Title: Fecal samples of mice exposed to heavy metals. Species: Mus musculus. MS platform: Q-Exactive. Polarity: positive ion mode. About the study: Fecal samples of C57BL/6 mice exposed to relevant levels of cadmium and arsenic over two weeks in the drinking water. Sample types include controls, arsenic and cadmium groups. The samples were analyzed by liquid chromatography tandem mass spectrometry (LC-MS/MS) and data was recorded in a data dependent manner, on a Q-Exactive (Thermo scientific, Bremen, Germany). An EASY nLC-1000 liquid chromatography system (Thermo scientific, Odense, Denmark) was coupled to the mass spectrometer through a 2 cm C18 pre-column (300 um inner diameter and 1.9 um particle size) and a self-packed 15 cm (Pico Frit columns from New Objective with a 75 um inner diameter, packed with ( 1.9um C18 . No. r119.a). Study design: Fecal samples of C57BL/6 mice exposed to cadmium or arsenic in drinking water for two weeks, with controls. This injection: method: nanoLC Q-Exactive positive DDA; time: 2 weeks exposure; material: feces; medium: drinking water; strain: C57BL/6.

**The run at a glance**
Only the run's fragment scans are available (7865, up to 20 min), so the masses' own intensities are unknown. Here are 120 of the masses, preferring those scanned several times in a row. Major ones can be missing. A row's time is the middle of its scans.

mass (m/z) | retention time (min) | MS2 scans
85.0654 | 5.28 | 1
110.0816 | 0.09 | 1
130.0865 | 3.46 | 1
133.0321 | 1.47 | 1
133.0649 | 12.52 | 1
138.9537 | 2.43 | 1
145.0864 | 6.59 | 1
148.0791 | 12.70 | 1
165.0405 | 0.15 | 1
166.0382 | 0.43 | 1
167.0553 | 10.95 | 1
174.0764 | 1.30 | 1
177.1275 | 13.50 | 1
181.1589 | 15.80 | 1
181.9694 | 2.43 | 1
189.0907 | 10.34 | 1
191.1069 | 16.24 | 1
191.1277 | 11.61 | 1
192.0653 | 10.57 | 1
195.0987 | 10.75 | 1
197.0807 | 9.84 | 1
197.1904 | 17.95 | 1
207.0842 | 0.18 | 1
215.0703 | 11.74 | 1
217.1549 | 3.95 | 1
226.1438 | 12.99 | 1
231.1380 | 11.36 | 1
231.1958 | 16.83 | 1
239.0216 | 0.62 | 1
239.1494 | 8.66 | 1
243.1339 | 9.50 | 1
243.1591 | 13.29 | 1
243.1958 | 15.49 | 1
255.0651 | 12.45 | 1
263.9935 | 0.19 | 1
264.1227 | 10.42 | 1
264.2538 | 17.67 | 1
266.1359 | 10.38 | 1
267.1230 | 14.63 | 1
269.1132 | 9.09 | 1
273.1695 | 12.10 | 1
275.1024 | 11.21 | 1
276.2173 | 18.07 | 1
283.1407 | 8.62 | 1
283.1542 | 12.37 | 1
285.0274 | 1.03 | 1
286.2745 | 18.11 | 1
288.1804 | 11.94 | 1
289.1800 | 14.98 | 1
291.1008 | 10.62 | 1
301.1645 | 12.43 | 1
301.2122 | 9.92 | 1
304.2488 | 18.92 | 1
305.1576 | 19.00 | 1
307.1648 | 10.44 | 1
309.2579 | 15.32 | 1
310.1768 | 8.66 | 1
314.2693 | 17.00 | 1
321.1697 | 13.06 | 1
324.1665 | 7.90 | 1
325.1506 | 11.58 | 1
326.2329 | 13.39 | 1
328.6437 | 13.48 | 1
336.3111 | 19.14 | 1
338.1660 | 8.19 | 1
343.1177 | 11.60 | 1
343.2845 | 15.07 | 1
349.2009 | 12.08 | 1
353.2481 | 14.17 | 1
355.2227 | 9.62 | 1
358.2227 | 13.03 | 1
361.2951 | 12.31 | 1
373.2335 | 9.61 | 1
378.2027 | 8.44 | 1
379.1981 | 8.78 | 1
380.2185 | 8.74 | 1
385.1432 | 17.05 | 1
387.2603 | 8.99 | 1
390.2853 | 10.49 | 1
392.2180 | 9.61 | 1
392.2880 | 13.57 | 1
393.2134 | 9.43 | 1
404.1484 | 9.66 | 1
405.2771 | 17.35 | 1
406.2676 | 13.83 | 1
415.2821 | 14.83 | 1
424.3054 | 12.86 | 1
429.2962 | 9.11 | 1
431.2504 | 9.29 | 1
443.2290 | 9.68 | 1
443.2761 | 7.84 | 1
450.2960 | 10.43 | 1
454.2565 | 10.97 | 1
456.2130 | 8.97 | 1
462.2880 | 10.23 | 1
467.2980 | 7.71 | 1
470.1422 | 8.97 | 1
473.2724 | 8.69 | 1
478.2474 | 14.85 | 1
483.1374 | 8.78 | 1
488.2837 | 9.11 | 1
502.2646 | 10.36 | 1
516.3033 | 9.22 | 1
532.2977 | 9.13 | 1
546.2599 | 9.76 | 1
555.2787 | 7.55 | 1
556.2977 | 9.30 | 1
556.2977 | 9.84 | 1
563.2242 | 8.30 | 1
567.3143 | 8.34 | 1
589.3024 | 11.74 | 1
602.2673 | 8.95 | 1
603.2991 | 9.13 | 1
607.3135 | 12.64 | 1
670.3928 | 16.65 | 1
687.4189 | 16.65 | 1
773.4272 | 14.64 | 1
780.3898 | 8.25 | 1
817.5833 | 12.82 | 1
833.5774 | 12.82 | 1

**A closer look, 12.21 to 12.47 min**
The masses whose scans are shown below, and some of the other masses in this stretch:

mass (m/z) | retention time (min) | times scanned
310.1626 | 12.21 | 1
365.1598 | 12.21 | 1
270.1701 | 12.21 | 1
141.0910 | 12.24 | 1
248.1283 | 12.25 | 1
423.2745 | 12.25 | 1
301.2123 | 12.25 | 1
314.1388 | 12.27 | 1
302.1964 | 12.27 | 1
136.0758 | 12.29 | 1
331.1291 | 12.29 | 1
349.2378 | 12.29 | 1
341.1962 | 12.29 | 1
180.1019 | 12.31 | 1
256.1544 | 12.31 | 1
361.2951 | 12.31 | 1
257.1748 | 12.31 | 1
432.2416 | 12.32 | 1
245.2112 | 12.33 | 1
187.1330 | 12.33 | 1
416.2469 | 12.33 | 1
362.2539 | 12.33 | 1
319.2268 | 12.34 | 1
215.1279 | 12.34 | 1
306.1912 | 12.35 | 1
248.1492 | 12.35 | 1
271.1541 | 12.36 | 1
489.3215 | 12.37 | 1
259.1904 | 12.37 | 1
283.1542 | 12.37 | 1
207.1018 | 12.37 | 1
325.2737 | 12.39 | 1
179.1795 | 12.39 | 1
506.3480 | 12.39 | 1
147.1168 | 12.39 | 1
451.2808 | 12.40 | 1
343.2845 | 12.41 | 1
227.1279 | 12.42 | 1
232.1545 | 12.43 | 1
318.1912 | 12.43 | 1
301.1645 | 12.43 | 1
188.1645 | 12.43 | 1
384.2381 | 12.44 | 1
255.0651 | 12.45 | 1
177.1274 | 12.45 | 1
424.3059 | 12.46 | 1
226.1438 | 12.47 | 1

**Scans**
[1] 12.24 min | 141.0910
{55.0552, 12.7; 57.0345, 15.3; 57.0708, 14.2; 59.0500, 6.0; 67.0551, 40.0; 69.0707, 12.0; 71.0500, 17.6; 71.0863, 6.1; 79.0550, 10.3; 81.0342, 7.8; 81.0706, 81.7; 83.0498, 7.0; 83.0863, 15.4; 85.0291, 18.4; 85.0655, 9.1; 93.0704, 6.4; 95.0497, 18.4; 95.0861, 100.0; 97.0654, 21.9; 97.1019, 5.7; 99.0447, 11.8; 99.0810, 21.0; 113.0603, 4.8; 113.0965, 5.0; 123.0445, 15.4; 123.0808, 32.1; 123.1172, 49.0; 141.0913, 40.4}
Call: Likely formula C8H12O2 ([M+H]+, ion C8H13O2+).
Peaks: 141.0913 = precursor | 123.0808 = C8H11O+ | 113.0965 = C7H13O+ | 113.0603 = C6H9O2+ | 99.0810 = C6H11O+ | 99.0447 = C5H7O2+ | 97.1019 = C7H13+ | 97.0654 = C6H9O+ | 95.0861 = C7H11+ | 95.0497 = C6H7O+ | 93.0704 = C7H9+ | 85.0655 = C5H9O+ | 85.0291 = C4H5O2+ | 83.0863 = C6H11+ | 83.0498 = C5H7O+ | 81.0706 = C6H9+ | 81.0342 = C5H5O+ | 79.0550 = C6H7+ | 71.0863 = C5H11+ | 71.0500 = C4H7O+ | 69.0707 = C5H9+ | 67.0551 = C5H7+ | 59.0500 = C3H7O+ | 57.0708 = C4H9+ | 57.0345 = C3H5O+ | 55.0552 = C4H7+

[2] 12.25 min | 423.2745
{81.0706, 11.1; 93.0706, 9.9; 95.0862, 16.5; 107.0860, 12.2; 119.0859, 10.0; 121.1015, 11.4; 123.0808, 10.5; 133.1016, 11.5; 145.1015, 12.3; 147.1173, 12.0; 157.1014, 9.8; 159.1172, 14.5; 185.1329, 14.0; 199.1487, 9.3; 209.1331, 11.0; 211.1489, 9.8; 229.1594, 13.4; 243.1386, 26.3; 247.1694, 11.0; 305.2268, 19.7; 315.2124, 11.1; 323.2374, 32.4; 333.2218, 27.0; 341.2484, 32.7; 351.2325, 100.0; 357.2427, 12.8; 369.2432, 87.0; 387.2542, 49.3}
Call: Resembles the [M+H]+ spectrum of 3-alpha-7-beta-12-keto (CC(CCC(=O)O)C1CCC2C3C(O)CC4CC(O)CCC4(C)C3CC(=O)C12C, m/z 407.2792); the precursor differs by +O. So [M+H]+ of C24H38O6. Most simply an extra oxygen (hydroxylated or oxidized form), position undetermined. The link is tentative.
Peaks: 387.2542 = C24H35O4+ | 369.2432 = C24H33O3+ | 351.2325 = C24H31O2+ | 341.2484 = C23H33O2+ | 333.2218 = C24H29O+ | 323.2374 = C23H31O+ | 247.1694 = C16H23O2+ | 229.1594 = C16H21O+ | 211.1489 = C16H19+ | 209.1331 = C16H17+ | 199.1487 = C15H19+ | 185.1329 = C14H17+ | 159.1172 = C12H15+ | 157.1014 = C12H13+ | 147.1173 = C11H15+ | 145.1015 = C11H13+ | 133.1016 = C10H13+ | 123.0808 = C8H11O+ | 121.1015 = C9H13+ | 119.0859 = C9H11+ | 107.0860 = C8H11+ | 95.0862 = C7H11+ | 93.0706 = C7H9+ | 81.0706 = C6H9+

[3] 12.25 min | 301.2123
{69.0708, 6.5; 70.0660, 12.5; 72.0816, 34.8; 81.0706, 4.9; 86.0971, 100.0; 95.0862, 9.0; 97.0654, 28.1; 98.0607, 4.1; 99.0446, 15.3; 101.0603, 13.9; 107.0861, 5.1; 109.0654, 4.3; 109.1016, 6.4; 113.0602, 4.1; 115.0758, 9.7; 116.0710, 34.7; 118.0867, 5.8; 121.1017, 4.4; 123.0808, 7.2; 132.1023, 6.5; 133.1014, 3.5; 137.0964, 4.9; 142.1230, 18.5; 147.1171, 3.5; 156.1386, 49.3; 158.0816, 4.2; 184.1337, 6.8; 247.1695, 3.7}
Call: Likely formula C15H28N2O4 ([M+H]+, ion C15H29N2O4+).
Peaks: 184.1337 = C10H18NO2+ | 158.0816 = C7H12NO3+ | 156.1386 = C9H18NO+ | 142.1230 = C8H16NO+ | 137.0964 = C9H13O+ | 132.1023 = C6H14NO2+ | 123.0808 = C8H11O+ | 121.1017 = C9H13+ | 118.0867 = C5H12NO2+ | 116.0710 = C5H10NO2+ | 115.0758 = C6H11O2+ | 113.0602 = C6H9O2+ | 109.1016 = C8H13+ | 109.0654 = C7H9O+ | 107.0861 = C8H11+ | 101.0603 = C5H9O2+ | 99.0446 = C5H7O2+ | 98.0607 = C5H8NO+ | 97.0654 = C6H9O+ | 95.0862 = C7H11+ | 86.0971 = C5H12N+ | 81.0706 = C6H9+ | 72.0816 = C4H10N+ | 70.0660 = C4H8N+ | 69.0708 = C5H9+
Candidates for C15H28N2O4 [M+H]+, with the chance of each: CCCC(=O)NC(C(=O)NC(C(=O)O)C(C)C)C(C)CC: 0.05 | CCCC(=O)NC(C(=O)NC(C(=O)O)C(C)CC)C(C)C: 0.05 | none of these: 0.90

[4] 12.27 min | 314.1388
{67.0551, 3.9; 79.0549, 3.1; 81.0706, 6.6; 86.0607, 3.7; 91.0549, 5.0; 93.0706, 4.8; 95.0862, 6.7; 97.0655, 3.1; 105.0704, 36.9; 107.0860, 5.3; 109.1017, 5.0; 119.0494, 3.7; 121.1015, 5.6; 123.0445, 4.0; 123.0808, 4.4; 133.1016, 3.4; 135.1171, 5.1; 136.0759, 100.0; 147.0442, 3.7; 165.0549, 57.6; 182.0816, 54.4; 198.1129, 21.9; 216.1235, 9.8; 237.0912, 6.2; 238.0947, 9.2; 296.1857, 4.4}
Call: Likely formula C18H19NO4 ([M+H]+, ion C18H20NO4+). Class: Carboxylic acids and derivatives.
Peaks: 237.0912 = C16H13O2+ | 198.1129 = C10H16NO3+ | 182.0816 = C9H12NO3+ | 165.0549 = C9H9O3+ | 136.0759 = C8H10NO+ | 135.1171 = C10H15+ | 123.0808 = C8H11O+ | 123.0445 = C7H7O2+ | 121.1015 = C9H13+ | 109.1017 = C8H13+ | 107.0860 = C8H11+ | 105.0704 = C8H9+ | 95.0862 = C7H11+ | 93.0706 = C7H9+ | 91.0549 = C7H7+ | 81.0706 = C6H9+

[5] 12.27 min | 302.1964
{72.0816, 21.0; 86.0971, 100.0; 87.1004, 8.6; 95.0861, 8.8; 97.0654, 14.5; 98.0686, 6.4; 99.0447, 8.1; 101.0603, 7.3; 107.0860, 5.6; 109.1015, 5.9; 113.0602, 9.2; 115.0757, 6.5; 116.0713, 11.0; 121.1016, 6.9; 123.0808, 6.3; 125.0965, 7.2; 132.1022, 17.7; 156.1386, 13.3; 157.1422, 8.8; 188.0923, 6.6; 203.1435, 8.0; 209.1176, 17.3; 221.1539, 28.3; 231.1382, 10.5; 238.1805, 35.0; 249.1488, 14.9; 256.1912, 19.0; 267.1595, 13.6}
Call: Likely formula C15H27NO5 ([M+H]+, ion C15H28NO5+). Class: Carboxylic acids and derivatives.
Peaks: 267.1595 = C15H23O4+ | 256.1912 = C14H26NO3+ | 249.1488 = C15H21O3+ | 238.1805 = C14H24NO2+ | 231.1382 = C15H19O2+ | 221.1539 = C14H21O2+ | 209.1176 = C12H17O3+ | 203.1435 = C14H19O+ | 188.0923 = C8H14NO4+ | 156.1386 = C9H18NO+ | 132.1022 = C6H14NO2+ | 125.0965 = C8H13O+ | 123.0808 = C8H11O+ | 121.1016 = C9H13+ | 116.0713 = C5H10NO2+ | 115.0757 = C6H11O2+ | 113.0602 = C6H9O2+ | 109.1015 = C8H13+ | 107.0860 = C8H11+ | 101.0603 = C5H9O2+ | 99.0447 = C5H7O2+ | 97.0654 = C6H9O+ | 95.0861 = C7H11+ | 86.0971 = C5H12N+ | 72.0816 = C4H10N+

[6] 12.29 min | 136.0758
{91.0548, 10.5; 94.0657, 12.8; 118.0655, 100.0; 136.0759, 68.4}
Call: Ion formula C8H10NO+; adduct and structure open.
Peaks: 136.0759 = precursor | 118.0655 = C8H8N+ | 94.0657 = C6H8N+ | 91.0548 = C7H7+

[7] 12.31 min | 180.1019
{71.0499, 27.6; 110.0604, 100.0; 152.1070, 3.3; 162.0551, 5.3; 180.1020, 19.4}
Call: Ion formula C10H14NO2+; adduct and structure open.
Peaks: 180.1020 = precursor | 110.0604 = C6H8NO+ | 71.0499 = C4H7O+

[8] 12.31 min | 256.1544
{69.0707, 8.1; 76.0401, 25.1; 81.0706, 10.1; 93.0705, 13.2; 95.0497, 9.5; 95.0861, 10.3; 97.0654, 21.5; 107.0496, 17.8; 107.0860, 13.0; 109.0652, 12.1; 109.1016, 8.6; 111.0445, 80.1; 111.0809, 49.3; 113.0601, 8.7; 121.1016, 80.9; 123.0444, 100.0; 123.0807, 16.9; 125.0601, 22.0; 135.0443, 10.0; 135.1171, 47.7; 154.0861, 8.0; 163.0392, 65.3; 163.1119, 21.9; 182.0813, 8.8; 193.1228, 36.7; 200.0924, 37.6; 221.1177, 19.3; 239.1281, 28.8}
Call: Ion formula C13H22NO4+; adduct and structure open.
Peaks: 239.1281 = C13H19O4+ | 221.1177 = C13H17O3+ | 200.0924 = C9H14NO4+ | 193.1228 = C12H17O2+ | 182.0813 = C9H12NO3+ | 163.1119 = C11H15O+ | 154.0861 = C8H12NO2+ | 135.1171 = C10H15+ | 135.0443 = C8H7O2+ | 125.0601 = C7H9O2+ | 123.0807 = C8H11O+ | 123.0444 = C7H7O2+ | 121.1016 = C9H13+ | 113.0601 = C6H9O2+ | 111.0809 = C7H11O+ | 111.0445 = C6H7O2+ | 109.1016 = C8H13+ | 109.0652 = C7H9O+ | 107.0860 = C8H11+ | 107.0496 = C7H7O+ | 97.0654 = C6H9O+ | 95.0861 = C7H11+ | 95.0497 = C6H7O+ | 93.0705 = C7H9+ | 81.0706 = C6H9+ | 76.0401 = C2H6NO2+ | 69.0707 = C5H9+

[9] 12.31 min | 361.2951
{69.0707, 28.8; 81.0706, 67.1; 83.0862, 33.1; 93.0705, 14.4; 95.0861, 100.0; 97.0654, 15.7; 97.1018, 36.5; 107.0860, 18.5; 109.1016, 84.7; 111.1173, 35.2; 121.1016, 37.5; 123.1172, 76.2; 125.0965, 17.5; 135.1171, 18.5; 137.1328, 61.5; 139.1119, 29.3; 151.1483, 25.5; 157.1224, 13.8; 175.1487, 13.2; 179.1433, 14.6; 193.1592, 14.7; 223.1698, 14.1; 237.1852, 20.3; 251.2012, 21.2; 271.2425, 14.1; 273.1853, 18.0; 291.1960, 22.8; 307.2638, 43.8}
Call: Likely formula C20H40O5 ([M+H]+, ion C20H41O5+).
Peaks: 307.2638 = C20H35O2+ | 271.2425 = C20H31+ | 193.1592 = C13H21O+ | 179.1433 = C12H19O+ | 175.1487 = C13H19+ | 157.1224 = C9H17O2+ | 151.1483 = C11H19+ | 139.1119 = C9H15O+ | 137.1328 = C10H17+ | 135.1171 = C10H15+ | 125.0965 = C8H13O+ | 123.1172 = C9H15+ | 121.1016 = C9H13+ | 111.1173 = C8H15+ | 109.1016 = C8H13+ | 107.0860 = C8H11+ | 97.1018 = C7H13+ | 97.0654 = C6H9O+ | 95.0861 = C7H11+ | 93.0705 = C7H9+ | 83.0862 = C6H11+ | 81.0706 = C6H9+ | 69.0707 = C5H9+
Candidates for C20H40O5 [M+H]+, with the chance of each: 12,19,20-trihydroxyicosanoic acid, O=C(O)CCCCCCCCCCC(O)CCCCCCC(O)CO: 0.06 | O=C(O)CCCCCCCCCC(O)C(O)CCCCCCCCO (in silico): 0.05 | none of these: 0.89

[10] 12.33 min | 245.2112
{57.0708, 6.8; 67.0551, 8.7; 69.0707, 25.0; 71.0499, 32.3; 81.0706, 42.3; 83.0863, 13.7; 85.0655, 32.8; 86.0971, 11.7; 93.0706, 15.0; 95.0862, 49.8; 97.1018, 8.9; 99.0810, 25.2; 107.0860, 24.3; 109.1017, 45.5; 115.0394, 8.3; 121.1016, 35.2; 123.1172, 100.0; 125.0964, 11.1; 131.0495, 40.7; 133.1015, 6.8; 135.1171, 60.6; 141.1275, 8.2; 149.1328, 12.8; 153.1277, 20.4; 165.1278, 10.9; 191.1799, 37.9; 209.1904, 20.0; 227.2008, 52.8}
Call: Neutral losses: H2O to 227.2008, 2 H2O to 209.1904, 3 H2O to 191.1799. Fragments with one fitting formula: 99.0810 C6H11O+, 97.1018 C7H13+, 85.0655 C5H9O+, 83.0863 C6H11+, 71.0499 C4H7O+, 69.0707 C5H9+, 57.0708 C4H9+. Formula: undetermined. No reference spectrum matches.

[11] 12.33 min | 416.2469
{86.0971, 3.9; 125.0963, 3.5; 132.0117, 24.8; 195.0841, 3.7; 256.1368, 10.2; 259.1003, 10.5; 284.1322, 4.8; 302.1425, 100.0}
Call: Formula only (level 4): C21H37NO5S, [M+H]+.
Peaks: 302.1425 = C14H24NO4S+ | 284.1322 = C14H22NO3S+ | 259.1003 = C12H19O4S+ | 256.1368 = C13H22NO2S+ | 132.0117 = C4H6NO2S+

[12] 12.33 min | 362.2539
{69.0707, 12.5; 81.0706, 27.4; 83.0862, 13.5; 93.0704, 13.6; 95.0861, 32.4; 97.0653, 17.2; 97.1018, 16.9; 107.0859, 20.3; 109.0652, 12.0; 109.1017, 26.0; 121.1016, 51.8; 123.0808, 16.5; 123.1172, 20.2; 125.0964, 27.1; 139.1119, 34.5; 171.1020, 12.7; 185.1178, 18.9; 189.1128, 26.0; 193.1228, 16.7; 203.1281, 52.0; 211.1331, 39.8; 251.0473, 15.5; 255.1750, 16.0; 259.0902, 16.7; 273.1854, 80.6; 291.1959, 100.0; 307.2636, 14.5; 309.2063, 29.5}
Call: Likely formula C18H32O6 ([M+NH4]+, ion C18H36NO6+).
Peaks: 309.2063 = C18H29O4+ | 291.1959 = C18H27O3+ | 273.1854 = C18H25O2+ | 203.1281 = C10H19O4+ | 193.1228 = C12H17O2+ | 189.1128 = C9H17O4+ | 185.1178 = C10H17O3+ | 171.1020 = C9H15O3+ | 139.1119 = C9H15O+ | 125.0964 = C8H13O+ | 123.1172 = C9H15+ | 123.0808 = C8H11O+ | 121.1016 = C9H13+ | 109.1017 = C8H13+ | 109.0652 = C7H9O+ | 107.0859 = C8H11+ | 97.1018 = C7H13+ | 97.0653 = C6H9O+ | 95.0861 = C7H11+ | 93.0704 = C7H9+ | 83.0862 = C6H11+ | 81.0706 = C6H9+ | 69.0707 = C5H9+
Candidates for C18H32O6 [M+NH4]+, with the chance of each: delta14-10-PhytoF, CCC(O)C=CC1OC(C(O)CCCCCCCC(=O)O)CC1O: 0.12 | delta14-9-PhytoF, CCC(O)C=CC(O)C1CC(O)C(CCCCCCCC(=O)O)O1: 0.07 | FA 18:2+4O, CCC(O)C1CC(O)C(C=CC(O)CCCCCCCC(=O)O)O1: 0.04 | 9-hydroxy-10-oxooctadecanedioic acid, O=C(O)CCCCCCCC(=O)C(O)CCCCCCCC(=O)O: 0.03 | none of these: 0.74

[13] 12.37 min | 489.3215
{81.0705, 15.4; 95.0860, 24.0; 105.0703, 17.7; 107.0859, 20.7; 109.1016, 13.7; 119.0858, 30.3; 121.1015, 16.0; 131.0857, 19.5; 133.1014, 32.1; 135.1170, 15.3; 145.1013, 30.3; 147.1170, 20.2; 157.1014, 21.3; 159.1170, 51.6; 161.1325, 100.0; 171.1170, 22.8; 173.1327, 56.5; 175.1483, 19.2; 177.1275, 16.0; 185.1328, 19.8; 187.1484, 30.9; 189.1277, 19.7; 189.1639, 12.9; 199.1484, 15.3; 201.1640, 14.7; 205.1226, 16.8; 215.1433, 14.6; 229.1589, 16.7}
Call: Level 3: related to the [M+H]+ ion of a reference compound, CC1CCC2(C(=O)O)CCC3(C)C(=CCC4C5(C)C(O)C(O)C(O)C(C)(C)C5CCC43C)C2C1(C)O, with -CH4 (-16.0313 Da). Formula C29H44O6, [M+H]+. The link is tentative.
Peaks: 229.1589 = C16H21O+ | 215.1433 = C15H19O+ | 201.1640 = C15H21+ | 199.1484 = C15H19+ | 189.1639 = C14H21+ | 189.1277 = C13H17O+ | 187.1484 = C14H19+ | 185.1328 = C14H17+ | 175.1483 = C13H19+ | 173.1327 = C13H17+ | 171.1170 = C13H15+ | 161.1325 = C12H17+ | 159.1170 = C12H15+ | 157.1014 = C12H13+ | 147.1170 = C11H15+ | 145.1013 = C11H13+ | 135.1170 = C10H15+ | 133.1014 = C10H13+ | 131.0857 = C10H11+ | 121.1015 = C9H13+ | 119.0858 = C9H11+ | 107.0859 = C8H11+ | 105.0703 = C8H9+ | 95.0860 = C7H11+

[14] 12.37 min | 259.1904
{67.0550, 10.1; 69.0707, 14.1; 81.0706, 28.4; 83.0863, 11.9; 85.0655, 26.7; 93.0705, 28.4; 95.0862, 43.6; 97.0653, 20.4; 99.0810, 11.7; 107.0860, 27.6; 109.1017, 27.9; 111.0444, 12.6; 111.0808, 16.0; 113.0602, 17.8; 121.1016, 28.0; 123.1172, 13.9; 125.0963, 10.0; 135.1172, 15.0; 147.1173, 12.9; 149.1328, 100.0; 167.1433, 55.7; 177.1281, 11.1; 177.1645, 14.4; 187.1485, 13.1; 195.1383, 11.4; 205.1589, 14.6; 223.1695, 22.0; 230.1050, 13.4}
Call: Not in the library, but it fragments like Dodecanedioic acid (O=C(O)CCCCCCCCCCC(=O)O) offset by +28.0313 = +C2H4. Formula C14H26O4, [M+H]+. The link is tentative.
Peaks: 223.1695 = C14H23O2+ | 205.1589 = C14H21O+ | 195.1383 = C12H19O2+ | 187.1485 = C14H19+ | 177.1645 = C13H21+ | 177.1281 = C12H17O+ | 167.1433 = C11H19O+ | 149.1328 = C11H17+ | 135.1172 = C10H15+ | 125.0963 = C8H13O+ | 123.1172 = C9H15+ | 121.1016 = C9H13+ | 111.0808 = C7H11O+ | 109.1017 = C8H13+ | 107.0860 = C8H11+ | 99.0810 = C6H11O+ | 97.0653 = C6H9O+ | 95.0862 = C7H11+ | 93.0705 = C7H9+ | 85.0655 = C5H9O+ | 83.0863 = C6H11+ | 81.0706 = C6H9+ | 69.0707 = C5H9+ | 67.0550 = C5H7+

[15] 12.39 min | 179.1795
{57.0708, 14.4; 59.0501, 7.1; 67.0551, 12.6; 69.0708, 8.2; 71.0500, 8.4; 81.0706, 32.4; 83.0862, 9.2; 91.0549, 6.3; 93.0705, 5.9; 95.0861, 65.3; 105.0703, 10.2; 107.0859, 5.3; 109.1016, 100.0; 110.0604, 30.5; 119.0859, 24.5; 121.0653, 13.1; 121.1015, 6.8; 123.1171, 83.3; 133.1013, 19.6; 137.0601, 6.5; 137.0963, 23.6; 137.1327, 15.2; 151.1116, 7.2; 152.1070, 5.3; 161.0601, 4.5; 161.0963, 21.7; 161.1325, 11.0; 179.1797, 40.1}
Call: Ion formula C13H23+; adduct and structure open.
Peaks: 179.1797 = precursor | 137.1327 = C10H17+ | 123.1171 = C9H15+ | 121.1015 = C9H13+ | 109.1016 = C8H13+ | 107.0859 = C8H11+ | 95.0861 = C7H11+ | 93.0705 = C7H9+ | 83.0862 = C6H11+ | 81.0706 = C6H9+ | 69.0708 = C5H9+ | 67.0551 = C5H7+ | 57.0708 = C4H9+

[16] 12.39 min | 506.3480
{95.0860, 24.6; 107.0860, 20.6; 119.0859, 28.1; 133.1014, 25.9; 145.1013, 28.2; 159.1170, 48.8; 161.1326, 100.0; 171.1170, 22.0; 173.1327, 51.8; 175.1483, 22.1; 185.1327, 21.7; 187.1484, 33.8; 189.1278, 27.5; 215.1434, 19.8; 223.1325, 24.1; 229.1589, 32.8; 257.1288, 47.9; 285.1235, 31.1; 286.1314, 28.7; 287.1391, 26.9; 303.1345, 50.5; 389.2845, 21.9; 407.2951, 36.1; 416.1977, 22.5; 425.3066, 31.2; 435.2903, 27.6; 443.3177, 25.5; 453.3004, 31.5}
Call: Likely formula C29H44O6 ([M+NH4]+, ion C29H48NO6+).
Peaks: 453.3004 = C29H41O4+ | 443.3177 = C28H43O4+ | 435.2903 = C29H39O3+ | 425.3066 = C28H41O3+ | 407.2951 = C28H39O2+ | 389.2845 = C28H37O+ | 229.1589 = C16H21O+ | 215.1434 = C15H19O+ | 189.1278 = C13H17O+ | 187.1484 = C14H19+ | 185.1327 = C14H17+ | 175.1483 = C13H19+ | 173.1327 = C13H17+ | 171.1170 = C13H15+ | 161.1326 = C12H17+ | 159.1170 = C12H15+ | 145.1013 = C11H13+ | 133.1014 = C10H13+ | 119.0859 = C9H11+ | 107.0860 = C8H11+ | 95.0860 = C7H11+
Candidates for C29H44O6 [M+NH4]+, with the chance of each: CC1(C)CCC2(C(=O)O)CCC3=C(CCC4C3(C)CCC3C4(C)CC(O)C(O)C3(C)C(=O)O)C2C1: 0.13 | none of these: 0.87

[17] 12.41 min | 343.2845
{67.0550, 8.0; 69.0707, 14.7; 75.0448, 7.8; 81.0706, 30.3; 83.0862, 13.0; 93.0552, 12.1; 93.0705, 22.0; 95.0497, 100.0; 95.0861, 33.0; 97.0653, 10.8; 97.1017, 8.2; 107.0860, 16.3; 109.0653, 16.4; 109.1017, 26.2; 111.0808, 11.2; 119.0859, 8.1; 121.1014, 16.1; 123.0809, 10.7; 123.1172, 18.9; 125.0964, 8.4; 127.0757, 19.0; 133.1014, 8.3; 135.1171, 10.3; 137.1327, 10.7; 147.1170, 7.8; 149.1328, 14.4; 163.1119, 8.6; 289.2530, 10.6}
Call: Likely formula C20H38O4 ([M+H]+, ion C20H39O4+).
Peaks: 289.2530 = C20H33O+ | 163.1119 = C11H15O+ | 149.1328 = C11H17+ | 147.1170 = C11H15+ | 137.1327 = C10H17+ | 135.1171 = C10H15+ | 133.1014 = C10H13+ | 127.0757 = C7H11O2+ | 125.0964 = C8H13O+ | 123.1172 = C9H15+ | 123.0809 = C8H11O+ | 121.1014 = C9H13+ | 119.0859 = C9H11+ | 111.0808 = C7H11O+ | 109.1017 = C8H13+ | 109.0653 = C7H9O+ | 107.0860 = C8H11+ | 97.1017 = C7H13+ | 97.0653 = C6H9O+ | 95.0861 = C7H11+ | 95.0497 = C6H7O+ | 93.0705 = C7H9+ | 93.0552 = C3H9O3+ | 83.0862 = C6H11+ | 81.0706 = C6H9+ | 75.0448 = C3H7O2+ | 69.0707 = C5H9+ | 67.0550 = C5H7+

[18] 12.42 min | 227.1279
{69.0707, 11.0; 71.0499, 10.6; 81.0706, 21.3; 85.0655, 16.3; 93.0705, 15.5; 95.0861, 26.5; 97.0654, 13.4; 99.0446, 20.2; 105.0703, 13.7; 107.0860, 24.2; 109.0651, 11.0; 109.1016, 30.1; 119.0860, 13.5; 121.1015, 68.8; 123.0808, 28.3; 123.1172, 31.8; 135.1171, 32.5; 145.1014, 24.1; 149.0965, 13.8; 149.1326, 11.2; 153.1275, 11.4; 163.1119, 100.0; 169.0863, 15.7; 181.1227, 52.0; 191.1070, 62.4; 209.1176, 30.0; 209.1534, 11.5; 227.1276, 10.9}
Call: Level 3: related to the [M+H]+ ion of 3-[4-methyl-1-(2-methylpropanoyl)-3-oxocyclohexyl]butanoic acid, CC(C)C(=O)C1(C(C)CC(=O)O)CCC(C)C(=O)C1, with -C3H6 (-42.0470 Da). Ion C12H19O4+, neutral C12H18O4. The link is tentative.
Peaks: 227.1276 = precursor | 209.1176 = C12H17O3+ | 191.1070 = C12H15O2+ | 181.1227 = C11H17O2+ | 163.1119 = C11H15O+ | 153.1275 = C10H17O+ | 149.1326 = C11H17+ | 149.0965 = C10H13O+ | 145.1014 = C11H13+ | 135.1171 = C10H15+ | 123.1172 = C9H15+ | 123.0808 = C8H11O+ | 121.1015 = C9H13+ | 119.0860 = C9H11+ | 109.1016 = C8H13+ | 109.0651 = C7H9O+ | 107.0860 = C8H11+ | 105.0703 = C8H9+ | 97.0654 = C6H9O+ | 95.0861 = C7H11+ | 93.0705 = C7H9+ | 81.0706 = C6H9+ | 71.0499 = C4H7O+ | 69.0707 = C5H9+

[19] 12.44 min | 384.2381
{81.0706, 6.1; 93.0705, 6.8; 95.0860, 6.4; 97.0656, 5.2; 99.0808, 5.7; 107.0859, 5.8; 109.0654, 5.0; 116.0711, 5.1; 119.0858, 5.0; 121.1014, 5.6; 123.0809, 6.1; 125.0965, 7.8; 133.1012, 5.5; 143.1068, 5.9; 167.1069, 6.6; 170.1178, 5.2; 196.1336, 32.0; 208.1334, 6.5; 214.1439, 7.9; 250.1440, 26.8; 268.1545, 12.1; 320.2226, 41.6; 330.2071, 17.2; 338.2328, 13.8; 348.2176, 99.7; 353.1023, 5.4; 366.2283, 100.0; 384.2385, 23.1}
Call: Ion formula C20H34NO6+; adduct and structure open.
Peaks: 384.2385 = precursor | 366.2283 = C20H32NO5+ | 348.2176 = C20H30NO4+ | 338.2328 = C19H32NO4+ | 330.2071 = C20H28NO3+ | 320.2226 = C19H30NO3+ | 268.1545 = C14H22NO4+ | 250.1440 = C14H20NO3+ | 214.1439 = C11H20NO3+ | 208.1334 = C12H18NO2+ | 196.1336 = C11H18NO2+ | 170.1178 = C9H16NO2+ | 167.1069 = C10H15O2+ | 143.1068 = C8H15O2+ | 133.1012 = C10H13+ | 125.0965 = C8H13O+ | 123.0809 = C8H11O+ | 121.1014 = C9H13+ | 119.0858 = C9H11+ | 116.0711 = C5H10NO2+ | 109.0654 = C7H9O+ | 107.0859 = C8H11+ | 99.0808 = C6H11O+ | 97.0656 = C6H9O+ | 95.0860 = C7H11+ | 93.0705 = C7H9+ | 81.0706 = C6H9+

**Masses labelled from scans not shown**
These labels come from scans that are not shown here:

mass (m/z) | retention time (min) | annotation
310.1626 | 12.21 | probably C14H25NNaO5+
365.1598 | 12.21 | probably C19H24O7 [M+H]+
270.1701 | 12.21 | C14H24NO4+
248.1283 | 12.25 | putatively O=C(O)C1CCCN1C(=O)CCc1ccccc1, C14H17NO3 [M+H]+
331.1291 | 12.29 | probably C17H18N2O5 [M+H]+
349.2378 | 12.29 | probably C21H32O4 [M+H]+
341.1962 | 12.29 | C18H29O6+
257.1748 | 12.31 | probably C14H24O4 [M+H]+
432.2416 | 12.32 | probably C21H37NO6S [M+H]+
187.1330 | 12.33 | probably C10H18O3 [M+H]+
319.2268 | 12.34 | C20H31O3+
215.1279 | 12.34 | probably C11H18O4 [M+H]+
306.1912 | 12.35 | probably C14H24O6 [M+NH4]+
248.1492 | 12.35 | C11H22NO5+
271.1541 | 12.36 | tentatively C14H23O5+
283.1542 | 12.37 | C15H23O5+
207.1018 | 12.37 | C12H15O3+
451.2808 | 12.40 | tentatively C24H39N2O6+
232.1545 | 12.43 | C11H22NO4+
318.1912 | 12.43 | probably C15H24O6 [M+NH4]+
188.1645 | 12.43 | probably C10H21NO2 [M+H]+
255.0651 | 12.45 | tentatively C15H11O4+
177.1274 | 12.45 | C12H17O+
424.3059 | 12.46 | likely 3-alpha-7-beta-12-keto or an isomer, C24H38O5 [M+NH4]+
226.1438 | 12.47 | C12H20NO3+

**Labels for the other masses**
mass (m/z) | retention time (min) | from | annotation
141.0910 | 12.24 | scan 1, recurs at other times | probably C8H12O2 [M+H]+ (perhaps background, or a peak's tail)
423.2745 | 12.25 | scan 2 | probably C24H38O6 [M+H]+
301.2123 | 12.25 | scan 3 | probably C15H28N2O4 [M+H]+
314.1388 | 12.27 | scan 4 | probably C18H19NO4 [M+H]+
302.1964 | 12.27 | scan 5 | probably C15H27NO5 [M+H]+
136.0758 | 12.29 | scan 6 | C8H10NO+
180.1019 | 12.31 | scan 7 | C10H14NO2+
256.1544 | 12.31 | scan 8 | C13H22NO4+
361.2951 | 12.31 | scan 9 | probably C20H40O5 [M+H]+
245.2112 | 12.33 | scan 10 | unassigned
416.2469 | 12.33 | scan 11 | probably C21H37NO5S [M+H]+
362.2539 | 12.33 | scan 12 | probably C18H32O6 [M+NH4]+
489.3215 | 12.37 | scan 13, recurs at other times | probably C29H44O6 [M+H]+ (perhaps background, or a peak's tail)
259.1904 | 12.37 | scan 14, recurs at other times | probably C14H26O4 [M+H]+ (perhaps background, or a peak's tail)
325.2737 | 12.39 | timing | probably [M+H-H2O]+ of the molecule that gives 343.2845 (C20H38O4)
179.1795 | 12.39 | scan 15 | C13H23+
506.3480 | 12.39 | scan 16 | probably C29H44O6 [M+NH4]+
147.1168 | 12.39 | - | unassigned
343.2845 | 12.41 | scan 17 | probably C20H38O4 [M+H]+
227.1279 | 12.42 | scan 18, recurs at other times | probably C12H18O4 [M+H]+ (perhaps background, or a peak's tail)
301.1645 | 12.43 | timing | probably [M+H]+ of the molecule that gives 318.1912 (C15H24O6)
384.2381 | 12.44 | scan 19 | C20H34NO6+

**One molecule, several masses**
- At 12.41 min, 2 masses probably come from one molecule, C20H38O4: 343.2845 [M+H]+ and 325.2737 [M+H-H2O]+.
- At 12.43 min, 2 masses probably come from one molecule, C15H24O6: 318.1912 [M+NH4]+ and 301.1645 [M+H]+.